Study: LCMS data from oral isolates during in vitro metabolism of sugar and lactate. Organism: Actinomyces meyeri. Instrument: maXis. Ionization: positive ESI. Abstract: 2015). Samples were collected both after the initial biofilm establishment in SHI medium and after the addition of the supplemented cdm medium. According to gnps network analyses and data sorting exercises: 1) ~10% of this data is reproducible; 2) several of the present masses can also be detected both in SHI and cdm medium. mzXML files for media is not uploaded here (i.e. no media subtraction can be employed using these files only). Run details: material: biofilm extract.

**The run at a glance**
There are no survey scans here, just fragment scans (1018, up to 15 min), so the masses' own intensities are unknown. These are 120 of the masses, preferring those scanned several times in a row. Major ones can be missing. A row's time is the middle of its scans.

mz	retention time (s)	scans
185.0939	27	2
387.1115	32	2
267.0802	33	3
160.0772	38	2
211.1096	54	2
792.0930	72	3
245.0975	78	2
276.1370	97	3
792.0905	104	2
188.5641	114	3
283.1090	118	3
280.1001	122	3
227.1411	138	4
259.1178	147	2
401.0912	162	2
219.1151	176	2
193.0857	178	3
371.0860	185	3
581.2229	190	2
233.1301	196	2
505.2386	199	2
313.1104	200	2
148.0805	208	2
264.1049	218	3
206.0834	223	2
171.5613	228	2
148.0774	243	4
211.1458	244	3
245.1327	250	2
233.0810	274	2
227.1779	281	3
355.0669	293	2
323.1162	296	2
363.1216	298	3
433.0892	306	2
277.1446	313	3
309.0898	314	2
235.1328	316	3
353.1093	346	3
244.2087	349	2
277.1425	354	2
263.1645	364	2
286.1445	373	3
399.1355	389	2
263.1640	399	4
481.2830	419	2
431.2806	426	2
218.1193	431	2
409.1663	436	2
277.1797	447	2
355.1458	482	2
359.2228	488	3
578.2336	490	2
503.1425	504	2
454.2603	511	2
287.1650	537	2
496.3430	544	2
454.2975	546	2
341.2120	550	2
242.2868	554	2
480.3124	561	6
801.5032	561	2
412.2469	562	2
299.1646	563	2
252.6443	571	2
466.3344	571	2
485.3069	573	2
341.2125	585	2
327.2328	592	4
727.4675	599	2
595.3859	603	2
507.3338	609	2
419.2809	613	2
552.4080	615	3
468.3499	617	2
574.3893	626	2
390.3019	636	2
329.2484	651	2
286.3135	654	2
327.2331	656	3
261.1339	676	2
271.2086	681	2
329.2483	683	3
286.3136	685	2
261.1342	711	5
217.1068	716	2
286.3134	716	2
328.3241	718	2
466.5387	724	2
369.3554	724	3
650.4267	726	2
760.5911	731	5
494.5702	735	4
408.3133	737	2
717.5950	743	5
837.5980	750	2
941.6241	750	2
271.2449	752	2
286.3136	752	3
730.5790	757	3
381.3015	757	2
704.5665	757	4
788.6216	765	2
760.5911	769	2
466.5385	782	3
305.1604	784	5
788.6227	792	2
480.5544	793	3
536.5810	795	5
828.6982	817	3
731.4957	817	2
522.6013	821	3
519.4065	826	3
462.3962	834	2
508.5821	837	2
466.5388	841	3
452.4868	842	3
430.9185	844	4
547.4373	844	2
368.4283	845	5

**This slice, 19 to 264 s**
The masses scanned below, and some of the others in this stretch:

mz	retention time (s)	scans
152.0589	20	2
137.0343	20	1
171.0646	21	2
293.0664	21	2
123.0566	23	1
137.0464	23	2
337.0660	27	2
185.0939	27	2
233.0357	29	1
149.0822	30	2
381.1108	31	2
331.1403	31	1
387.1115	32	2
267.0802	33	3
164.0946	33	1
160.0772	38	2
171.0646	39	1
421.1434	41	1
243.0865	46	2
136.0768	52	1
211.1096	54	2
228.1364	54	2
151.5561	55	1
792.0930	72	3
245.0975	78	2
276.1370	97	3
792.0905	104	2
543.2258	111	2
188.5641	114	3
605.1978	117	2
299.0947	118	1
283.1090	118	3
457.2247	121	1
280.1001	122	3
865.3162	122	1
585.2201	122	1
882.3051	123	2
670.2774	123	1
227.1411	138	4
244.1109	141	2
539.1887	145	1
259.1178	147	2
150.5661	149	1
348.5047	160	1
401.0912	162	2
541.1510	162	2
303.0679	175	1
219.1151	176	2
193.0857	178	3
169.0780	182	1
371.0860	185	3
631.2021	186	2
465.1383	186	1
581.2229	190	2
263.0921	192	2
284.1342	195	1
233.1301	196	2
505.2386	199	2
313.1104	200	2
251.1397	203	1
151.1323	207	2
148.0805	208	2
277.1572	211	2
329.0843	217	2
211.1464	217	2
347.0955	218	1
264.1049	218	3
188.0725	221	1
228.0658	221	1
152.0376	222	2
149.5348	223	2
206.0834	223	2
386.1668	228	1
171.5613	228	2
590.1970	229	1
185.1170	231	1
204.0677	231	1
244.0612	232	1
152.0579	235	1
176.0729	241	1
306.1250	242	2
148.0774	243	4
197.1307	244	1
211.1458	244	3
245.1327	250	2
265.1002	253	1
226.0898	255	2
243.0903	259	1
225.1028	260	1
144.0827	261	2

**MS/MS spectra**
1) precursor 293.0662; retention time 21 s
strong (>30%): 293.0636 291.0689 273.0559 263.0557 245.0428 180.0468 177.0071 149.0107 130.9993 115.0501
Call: Losses from the precursor: HF to 273.0559, CH2O to 263.0557. No formula scored well. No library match.

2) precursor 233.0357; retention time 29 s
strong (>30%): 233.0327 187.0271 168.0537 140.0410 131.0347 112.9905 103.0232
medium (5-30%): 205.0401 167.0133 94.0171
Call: Losses from the precursor: CO to 205.0401, CH2O2 to 187.0271. No formula scored well. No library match.

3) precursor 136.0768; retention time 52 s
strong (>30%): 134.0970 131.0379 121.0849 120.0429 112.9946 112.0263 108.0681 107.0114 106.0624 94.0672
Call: Tentative composition C8H10NO+. Possibly formed in the source. Much of the strong signal is not assigned to this ion.

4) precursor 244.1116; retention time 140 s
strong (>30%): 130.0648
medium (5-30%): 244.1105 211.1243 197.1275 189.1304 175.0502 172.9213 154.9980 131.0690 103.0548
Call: Tentative composition C13H14N3O2+. A better scan would help confirm this.
Assigned peaks: 175.0502 C9H7N2O2+ loss of C4H7N | 130.0648 C9H8N+ | 103.0548 C8H7+

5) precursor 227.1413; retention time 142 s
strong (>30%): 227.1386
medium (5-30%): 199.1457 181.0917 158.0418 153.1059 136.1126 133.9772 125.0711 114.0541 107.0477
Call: Ion formula C11H19N2O3+; adduct and structure open. A better scan would help confirm this.

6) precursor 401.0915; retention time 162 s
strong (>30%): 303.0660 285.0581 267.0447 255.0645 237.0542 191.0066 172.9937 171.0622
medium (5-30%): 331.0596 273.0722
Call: Ranked ion formulas (unconfirmed): C18H17ClF3N2O3+, score 0.16. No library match.

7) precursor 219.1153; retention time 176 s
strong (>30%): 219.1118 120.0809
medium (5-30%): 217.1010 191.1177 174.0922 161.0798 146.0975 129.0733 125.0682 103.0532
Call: Tentative composition C12H15N2O2+.
Assigned peaks: 219.1118 precursor | 191.1177 C11H15N2O+ loss of CO | 174.0922 C11H12NO+ loss of CH3NO | 146.0975 C10H12N+ loss of C2H3NO2 | 120.0809 C8H10N+ loss of C4H5NO2 | 103.0532 C8H7+

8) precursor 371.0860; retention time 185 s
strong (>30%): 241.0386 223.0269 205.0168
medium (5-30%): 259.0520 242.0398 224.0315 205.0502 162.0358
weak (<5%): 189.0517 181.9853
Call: Ranked ion formulas (unconfirmed): C14H19N4O4S2+, score 0.10. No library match.

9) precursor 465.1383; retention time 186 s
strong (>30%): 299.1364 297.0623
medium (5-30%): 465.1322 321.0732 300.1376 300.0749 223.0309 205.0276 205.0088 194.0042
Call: Ranked ion formulas (unconfirmed): C17H25N2O13+, score 0.10. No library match.

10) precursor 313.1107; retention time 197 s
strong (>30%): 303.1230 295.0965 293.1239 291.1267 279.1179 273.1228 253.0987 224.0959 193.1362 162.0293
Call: Tentative composition C18H17O5+. A better scan would help confirm this. Much of the strong signal is not assigned to this ion.

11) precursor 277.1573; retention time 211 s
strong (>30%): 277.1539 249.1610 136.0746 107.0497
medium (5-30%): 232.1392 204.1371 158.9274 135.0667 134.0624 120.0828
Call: Tentative composition C15H21N2O3+.

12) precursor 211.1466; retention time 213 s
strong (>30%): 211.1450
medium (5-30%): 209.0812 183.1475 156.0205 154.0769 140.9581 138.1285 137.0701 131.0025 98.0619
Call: Tentative composition C11H19N2O2+. A better scan would help confirm this.

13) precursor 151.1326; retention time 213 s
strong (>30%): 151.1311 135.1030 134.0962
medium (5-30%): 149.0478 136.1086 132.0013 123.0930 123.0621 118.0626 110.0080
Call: No formula scored well. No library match.

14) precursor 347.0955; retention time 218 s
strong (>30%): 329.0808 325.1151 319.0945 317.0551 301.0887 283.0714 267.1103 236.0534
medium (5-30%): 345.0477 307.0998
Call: Tentative composition C21H15O5+. A better scan would help confirm this. Much of the strong signal is not assigned to this ion.

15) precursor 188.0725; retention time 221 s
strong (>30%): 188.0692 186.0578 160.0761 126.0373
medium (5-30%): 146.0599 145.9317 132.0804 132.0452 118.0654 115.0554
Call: Tentative composition C11H10NO2+. Much of the strong signal is not assigned to this ion.

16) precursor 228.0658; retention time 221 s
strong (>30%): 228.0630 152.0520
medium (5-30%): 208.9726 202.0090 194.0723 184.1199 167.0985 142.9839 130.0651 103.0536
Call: Tentative composition C11H11NNaO3+. This ion alone may not settle the call. Much of the strong signal is not assigned to this ion.

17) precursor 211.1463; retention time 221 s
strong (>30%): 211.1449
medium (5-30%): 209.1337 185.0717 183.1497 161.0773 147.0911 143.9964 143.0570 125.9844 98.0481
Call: Tentative composition C11H19N2O2+. A better scan would help confirm this. Much of the strong signal is not assigned to this ion.

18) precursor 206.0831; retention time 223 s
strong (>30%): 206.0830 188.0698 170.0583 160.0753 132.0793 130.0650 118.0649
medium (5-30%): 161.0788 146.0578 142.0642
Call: Formula C11H11NO3, ion [M+H]+. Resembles Indolelactic acid (O=C(O)C(O)Cc1c[nH]c2ccccc12) but not peak for peak; possibly an isomer. (Organoheterocyclic compounds / Indoles and derivatives).
Assigned peaks: 206.0830 precursor | 188.0698 C11H10NO2+ loss of H2O | 170.0583 C11H8NO+ loss of 2 H2O | 160.0753 C10H10NO+ loss of CH2O2 | 146.0578 C9H8NO+ loss of C2H4O2 | 142.0642 C10H8N+ loss of CH2O2 + H2O | 132.0793 C9H10N+ loss of C2H2O3 | 130.0650 C9H8N+ loss of C2H4O3 | 118.0649 C8H8N+ loss of C3H4O3

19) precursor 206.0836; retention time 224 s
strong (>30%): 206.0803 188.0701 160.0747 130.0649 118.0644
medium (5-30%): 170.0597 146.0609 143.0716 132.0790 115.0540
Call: [M+H]+ of C11H11NO3, probably Indolelactic acid, O=C(O)C(O)Cc1c[nH]c2ccccc12. Likely class: Indoles and derivatives.
Chance of each structure for C11H11NO3 [M+H]+: Indolelactic acid, O=C(O)C(O)Cc1c[nH]c2ccccc12: 86% | other: 14%
Assigned peaks: 206.0803 precursor | 188.0701 C11H10NO2+ loss of H2O | 170.0597 C11H8NO+ loss of 2 H2O | 160.0747 C10H10NO+ loss of CH2O2 | 146.0609 C9H8NO+ loss of C2H4O2 | 132.0790 C9H10N+ loss of C2H2O3 | 130.0649 C9H8N+ indolylmethyl (quinolinium) | 118.0644 C8H8N+ loss of C3H4O3 | 115.0540 C9H7+ loss of C2H5NO3

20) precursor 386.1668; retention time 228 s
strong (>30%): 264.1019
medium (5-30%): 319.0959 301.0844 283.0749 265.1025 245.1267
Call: No formula scored well. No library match.

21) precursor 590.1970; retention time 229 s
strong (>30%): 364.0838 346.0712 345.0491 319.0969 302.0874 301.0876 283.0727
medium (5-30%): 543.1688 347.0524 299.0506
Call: No formula scored well. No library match.

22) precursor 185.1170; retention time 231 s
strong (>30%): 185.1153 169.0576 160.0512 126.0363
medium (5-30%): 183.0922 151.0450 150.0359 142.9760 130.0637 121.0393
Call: No formula scored well. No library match.

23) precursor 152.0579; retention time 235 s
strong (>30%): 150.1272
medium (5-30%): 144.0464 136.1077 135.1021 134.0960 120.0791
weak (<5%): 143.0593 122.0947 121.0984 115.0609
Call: Ion formula C5H6N5O+; adduct and structure open. Much of the strong signal is not assigned to this ion.

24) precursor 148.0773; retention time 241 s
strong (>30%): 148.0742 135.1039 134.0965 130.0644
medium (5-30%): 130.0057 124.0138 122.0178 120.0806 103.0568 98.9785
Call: Losses from the precursor: CO to 120.0806. No formula scored well. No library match.

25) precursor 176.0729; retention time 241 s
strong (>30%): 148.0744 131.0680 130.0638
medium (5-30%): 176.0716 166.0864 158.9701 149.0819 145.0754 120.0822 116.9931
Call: Tentative composition C10H10NO2+. Much of the strong signal is not assigned to this ion.

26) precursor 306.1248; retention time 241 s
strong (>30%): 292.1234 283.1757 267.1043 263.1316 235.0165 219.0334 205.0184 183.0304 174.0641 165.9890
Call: Tentative composition C16H17N3NaO2+. This ion alone may not settle the call.

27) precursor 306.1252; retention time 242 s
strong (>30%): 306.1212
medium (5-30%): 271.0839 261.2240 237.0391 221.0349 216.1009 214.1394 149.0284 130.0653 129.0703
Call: Tentative composition C16H17N3NaO2+. This ion alone may not settle the call.

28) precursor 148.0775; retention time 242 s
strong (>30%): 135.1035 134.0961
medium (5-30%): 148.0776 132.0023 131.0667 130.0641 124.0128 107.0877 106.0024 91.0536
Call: Tentative composition C9H10NO+. Possibly formed in the source. Much of the strong signal is not assigned to this ion.

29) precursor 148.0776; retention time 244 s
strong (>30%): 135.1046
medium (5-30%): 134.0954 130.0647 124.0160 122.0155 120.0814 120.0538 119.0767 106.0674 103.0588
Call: Tentative composition C9H10NO+. Possibly formed in the source. Much of the strong signal is not assigned to this ion.

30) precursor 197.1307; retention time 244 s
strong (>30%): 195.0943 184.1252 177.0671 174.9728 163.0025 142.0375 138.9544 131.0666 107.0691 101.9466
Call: No formula scored well. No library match.

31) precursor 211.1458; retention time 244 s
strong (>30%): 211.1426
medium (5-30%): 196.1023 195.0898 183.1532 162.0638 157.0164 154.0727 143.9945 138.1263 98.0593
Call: Tentative composition C11H19N2O2+. A better scan would help confirm this.

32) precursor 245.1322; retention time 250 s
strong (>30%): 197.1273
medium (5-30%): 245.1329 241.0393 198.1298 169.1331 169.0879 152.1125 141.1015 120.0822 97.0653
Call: Losses from the precursor: CH4S to 197.1273. Ranked ion formulas (unconfirmed): C11H21N2O2S+, score 0.66; C14H17N2O2+, score 0.30. Under C11H21N2O2S+: assigned ions: 197.1273 C10H17N2O2+, 169.1331 C9H17N2O+, 141.1015 C7H13N2O+, 97.0653 C6H9O+. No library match.

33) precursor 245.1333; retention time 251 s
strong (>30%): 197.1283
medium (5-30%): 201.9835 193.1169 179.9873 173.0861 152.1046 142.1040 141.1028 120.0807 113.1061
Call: Losses from the precursor: CH4S to 197.1283. Fragments with one fitting formula: 113.1061 C6H13N2+. No formula scored well. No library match.

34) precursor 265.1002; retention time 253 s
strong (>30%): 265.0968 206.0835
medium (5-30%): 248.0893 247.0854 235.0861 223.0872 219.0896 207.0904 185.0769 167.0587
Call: Tentatively Perlolyrine, OCc1ccc(-c2nccc3c2[nH]c2ccccc23)o1 (C16H12N2O2, [M+H]+). A better scan would help confirm this.
Chance of each structure for C16H12N2O2 [M+H]+: Perlolyrine, OCc1ccc(-c2nccc3c2[nH]c2ccccc23)o1: 63% | other: 37%
Assigned peaks: 265.0968 precursor | 247.0854 C16H11N2O+ loss of H2O | 235.0861 C15H11N2O+ loss of CH2O | 223.0872 C14H11N2O+ loss of C2H2O | 219.0896 C15H11N2+ loss of CH2O2 | 207.0904 C14H11N2+ loss of C2H2O2 | 167.0587 C11H7N2+ loss of C5H6O2

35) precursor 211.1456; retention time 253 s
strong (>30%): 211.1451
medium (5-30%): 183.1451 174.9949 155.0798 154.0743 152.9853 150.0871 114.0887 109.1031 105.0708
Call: Tentatively Cyclo(proline-leucine), CC(C)CC1NC(=O)C2CCCN2C1=O or a related isomer (C11H18N2O2, [M+H]+).

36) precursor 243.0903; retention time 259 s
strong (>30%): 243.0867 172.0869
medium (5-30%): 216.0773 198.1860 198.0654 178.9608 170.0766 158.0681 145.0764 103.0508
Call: Tentatively lumichrome, Cc1cc2nc3[nH]c(=O)[nH]c(=O)c3nc2cc1C (C12H10N4O2, [M+H]+). Likely class: Pteridines and derivatives.
Chance of each structure for C12H10N4O2 [M+H]+: lumichrome, Cc1cc2nc3[nH]c(=O)[nH]c(=O)c3nc2cc1C: 62% | other: 38%
Assigned peaks: 243.0867 precursor | 216.0773 C11H10N3O2+ loss of HCN | 198.0654 C11H8N3O+ loss of CH3NO | 172.0869 C10H10N3+ loss of C2HNO2 | 145.0764 C9H9N2+ loss of C3H2N2O2

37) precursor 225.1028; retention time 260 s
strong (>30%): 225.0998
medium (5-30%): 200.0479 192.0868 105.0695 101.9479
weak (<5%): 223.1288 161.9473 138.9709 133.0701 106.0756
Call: Ranked ion formulas (unconfirmed): C14H13N2O+, score 0.11. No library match.

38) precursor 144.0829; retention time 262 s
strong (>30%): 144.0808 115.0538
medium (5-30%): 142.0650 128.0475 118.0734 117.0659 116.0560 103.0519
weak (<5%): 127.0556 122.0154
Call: Tentative composition C10H10N+.
Assigned peaks: 144.0808 precursor | 128.0475 C9H6N+ loss of CH4 | 127.0556 C10H7+ loss of NH3 | 115.0538 C9H7+ loss of CH3N

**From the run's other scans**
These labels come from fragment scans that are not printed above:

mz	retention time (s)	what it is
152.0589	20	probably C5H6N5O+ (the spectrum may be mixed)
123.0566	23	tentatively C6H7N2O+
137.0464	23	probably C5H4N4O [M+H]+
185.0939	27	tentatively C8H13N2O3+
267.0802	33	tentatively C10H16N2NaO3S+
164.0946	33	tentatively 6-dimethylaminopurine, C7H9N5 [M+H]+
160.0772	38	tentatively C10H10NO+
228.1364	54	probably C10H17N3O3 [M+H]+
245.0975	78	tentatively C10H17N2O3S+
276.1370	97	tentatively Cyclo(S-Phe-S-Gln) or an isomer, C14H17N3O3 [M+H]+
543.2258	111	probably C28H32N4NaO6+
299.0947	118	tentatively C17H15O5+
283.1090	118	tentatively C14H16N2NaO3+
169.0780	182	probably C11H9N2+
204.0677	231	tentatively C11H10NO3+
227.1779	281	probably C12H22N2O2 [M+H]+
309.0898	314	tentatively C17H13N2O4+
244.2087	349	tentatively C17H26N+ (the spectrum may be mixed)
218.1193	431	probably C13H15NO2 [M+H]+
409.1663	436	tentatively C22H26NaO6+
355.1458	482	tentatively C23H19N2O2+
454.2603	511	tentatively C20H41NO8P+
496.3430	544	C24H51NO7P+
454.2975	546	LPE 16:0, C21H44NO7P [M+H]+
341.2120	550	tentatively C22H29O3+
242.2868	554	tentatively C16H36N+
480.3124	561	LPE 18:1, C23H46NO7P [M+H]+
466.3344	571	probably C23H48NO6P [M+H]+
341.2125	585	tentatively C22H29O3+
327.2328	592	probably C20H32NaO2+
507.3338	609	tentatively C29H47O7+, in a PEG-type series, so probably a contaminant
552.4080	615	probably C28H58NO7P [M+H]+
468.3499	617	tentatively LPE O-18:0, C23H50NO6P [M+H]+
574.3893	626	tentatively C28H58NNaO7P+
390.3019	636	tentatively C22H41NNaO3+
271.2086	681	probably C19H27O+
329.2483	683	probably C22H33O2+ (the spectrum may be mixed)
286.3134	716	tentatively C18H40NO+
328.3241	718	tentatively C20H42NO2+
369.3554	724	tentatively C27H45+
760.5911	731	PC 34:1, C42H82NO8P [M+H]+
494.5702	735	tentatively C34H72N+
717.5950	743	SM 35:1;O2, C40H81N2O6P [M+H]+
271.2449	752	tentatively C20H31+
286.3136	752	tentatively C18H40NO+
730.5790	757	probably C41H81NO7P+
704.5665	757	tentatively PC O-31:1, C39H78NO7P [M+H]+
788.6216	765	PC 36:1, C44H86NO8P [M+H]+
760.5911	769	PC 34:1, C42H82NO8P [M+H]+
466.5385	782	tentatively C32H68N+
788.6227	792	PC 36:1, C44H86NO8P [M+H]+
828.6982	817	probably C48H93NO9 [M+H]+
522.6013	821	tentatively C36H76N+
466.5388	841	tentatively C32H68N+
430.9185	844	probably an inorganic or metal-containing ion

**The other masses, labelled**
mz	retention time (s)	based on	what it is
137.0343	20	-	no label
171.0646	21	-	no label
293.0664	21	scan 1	no label
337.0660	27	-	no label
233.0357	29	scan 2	no label
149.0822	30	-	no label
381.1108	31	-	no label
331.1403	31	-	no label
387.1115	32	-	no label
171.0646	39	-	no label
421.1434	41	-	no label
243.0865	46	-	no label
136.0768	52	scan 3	tentatively C8H10NO+ (the spectrum may be mixed)
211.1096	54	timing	probably [M+H-NH3]+ of the molecule that gives 228.1364 (C10H17N3O3)
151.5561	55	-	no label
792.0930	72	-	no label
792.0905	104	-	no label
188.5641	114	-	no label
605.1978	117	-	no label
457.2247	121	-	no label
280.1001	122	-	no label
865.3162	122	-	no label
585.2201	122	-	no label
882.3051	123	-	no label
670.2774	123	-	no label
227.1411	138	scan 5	probably C11H19N2O3+
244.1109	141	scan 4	tentatively C13H14N3O2+
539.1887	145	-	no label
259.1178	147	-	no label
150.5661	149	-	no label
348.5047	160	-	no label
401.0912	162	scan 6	no label
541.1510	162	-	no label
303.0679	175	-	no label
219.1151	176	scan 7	tentatively C12H15N2O2+
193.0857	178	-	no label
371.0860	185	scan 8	no label
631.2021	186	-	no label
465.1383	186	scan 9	no label
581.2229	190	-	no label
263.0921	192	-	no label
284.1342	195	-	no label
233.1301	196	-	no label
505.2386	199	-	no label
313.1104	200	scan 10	tentatively C18H17O5+ (the spectrum may be mixed)
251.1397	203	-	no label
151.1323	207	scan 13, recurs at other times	no label (perhaps background, or a peak's tail)
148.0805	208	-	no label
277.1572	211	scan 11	tentatively C15H21N2O3+
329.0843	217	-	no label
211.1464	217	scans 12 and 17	tentatively C11H19N2O2+
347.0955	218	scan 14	tentatively C21H15O5+ (the spectrum may be mixed)
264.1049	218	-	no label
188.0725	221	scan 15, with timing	probably [M+H-H2O]+ of the molecule that gives 206.0834 (likely Indolelactic acid)
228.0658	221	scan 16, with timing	probably [M+Na]+ of the molecule that gives 206.0834 (likely Indolelactic acid)
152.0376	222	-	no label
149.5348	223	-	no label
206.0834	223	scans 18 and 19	likely Indolelactic acid, C11H11NO3 [M+H]+
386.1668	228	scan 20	no label
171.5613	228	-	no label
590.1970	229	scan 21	no label
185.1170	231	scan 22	no label
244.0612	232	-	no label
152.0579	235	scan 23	probably C5H6N5O+ (the spectrum may be mixed)
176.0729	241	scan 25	tentatively C10H10NO2+ (the spectrum may be mixed)
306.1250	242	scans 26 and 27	tentatively C16H17N3NaO2+
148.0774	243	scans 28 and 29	tentatively C9H10NO+ (the spectrum may be mixed)
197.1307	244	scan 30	no label
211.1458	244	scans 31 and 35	tentatively Cyclo(proline-leucine) or an isomer, C11H18N2O2 [M+H]+
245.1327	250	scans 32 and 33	no label
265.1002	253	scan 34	tentatively Perlolyrine, C16H12N2O2 [M+H]+
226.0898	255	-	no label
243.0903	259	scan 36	tentatively lumichrome, C12H10N4O2 [M+H]+
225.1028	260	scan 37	no label
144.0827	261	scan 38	tentatively C10H10N+
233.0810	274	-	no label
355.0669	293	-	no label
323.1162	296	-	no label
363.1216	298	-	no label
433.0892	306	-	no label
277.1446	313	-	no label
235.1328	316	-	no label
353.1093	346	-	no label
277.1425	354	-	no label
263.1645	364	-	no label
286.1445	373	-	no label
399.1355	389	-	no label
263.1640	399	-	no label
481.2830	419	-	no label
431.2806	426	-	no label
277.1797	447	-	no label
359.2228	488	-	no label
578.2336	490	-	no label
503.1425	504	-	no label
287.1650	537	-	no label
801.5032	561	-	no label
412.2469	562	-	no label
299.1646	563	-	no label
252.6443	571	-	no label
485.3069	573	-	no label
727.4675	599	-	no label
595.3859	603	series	likely an ethoxylated polymer, in a series with steps of C2H4O
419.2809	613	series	likely an ethoxylated polymer, in a series with steps of C2H4O
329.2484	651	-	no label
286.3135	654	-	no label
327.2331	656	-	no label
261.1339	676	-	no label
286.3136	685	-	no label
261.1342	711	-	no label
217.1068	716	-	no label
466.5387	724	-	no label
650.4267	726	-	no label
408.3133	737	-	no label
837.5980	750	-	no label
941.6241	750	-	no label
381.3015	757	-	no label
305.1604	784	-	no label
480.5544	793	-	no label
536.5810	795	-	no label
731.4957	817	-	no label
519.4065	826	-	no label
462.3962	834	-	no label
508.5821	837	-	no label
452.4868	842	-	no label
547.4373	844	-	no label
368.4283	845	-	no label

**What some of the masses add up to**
- At 54 s, 2 masses probably come from one molecule, C10H17N3O3: 228.1364 [M+H]+ and 211.1096 [M+H-NH3]+.
- At 223 s, 3 masses probably come from one molecule, likely Indolelactic acid (C11H11NO3): 206.0834 [M+H]+, 228.0658 [M+Na]+ and 188.0725 [M+H-H2O]+.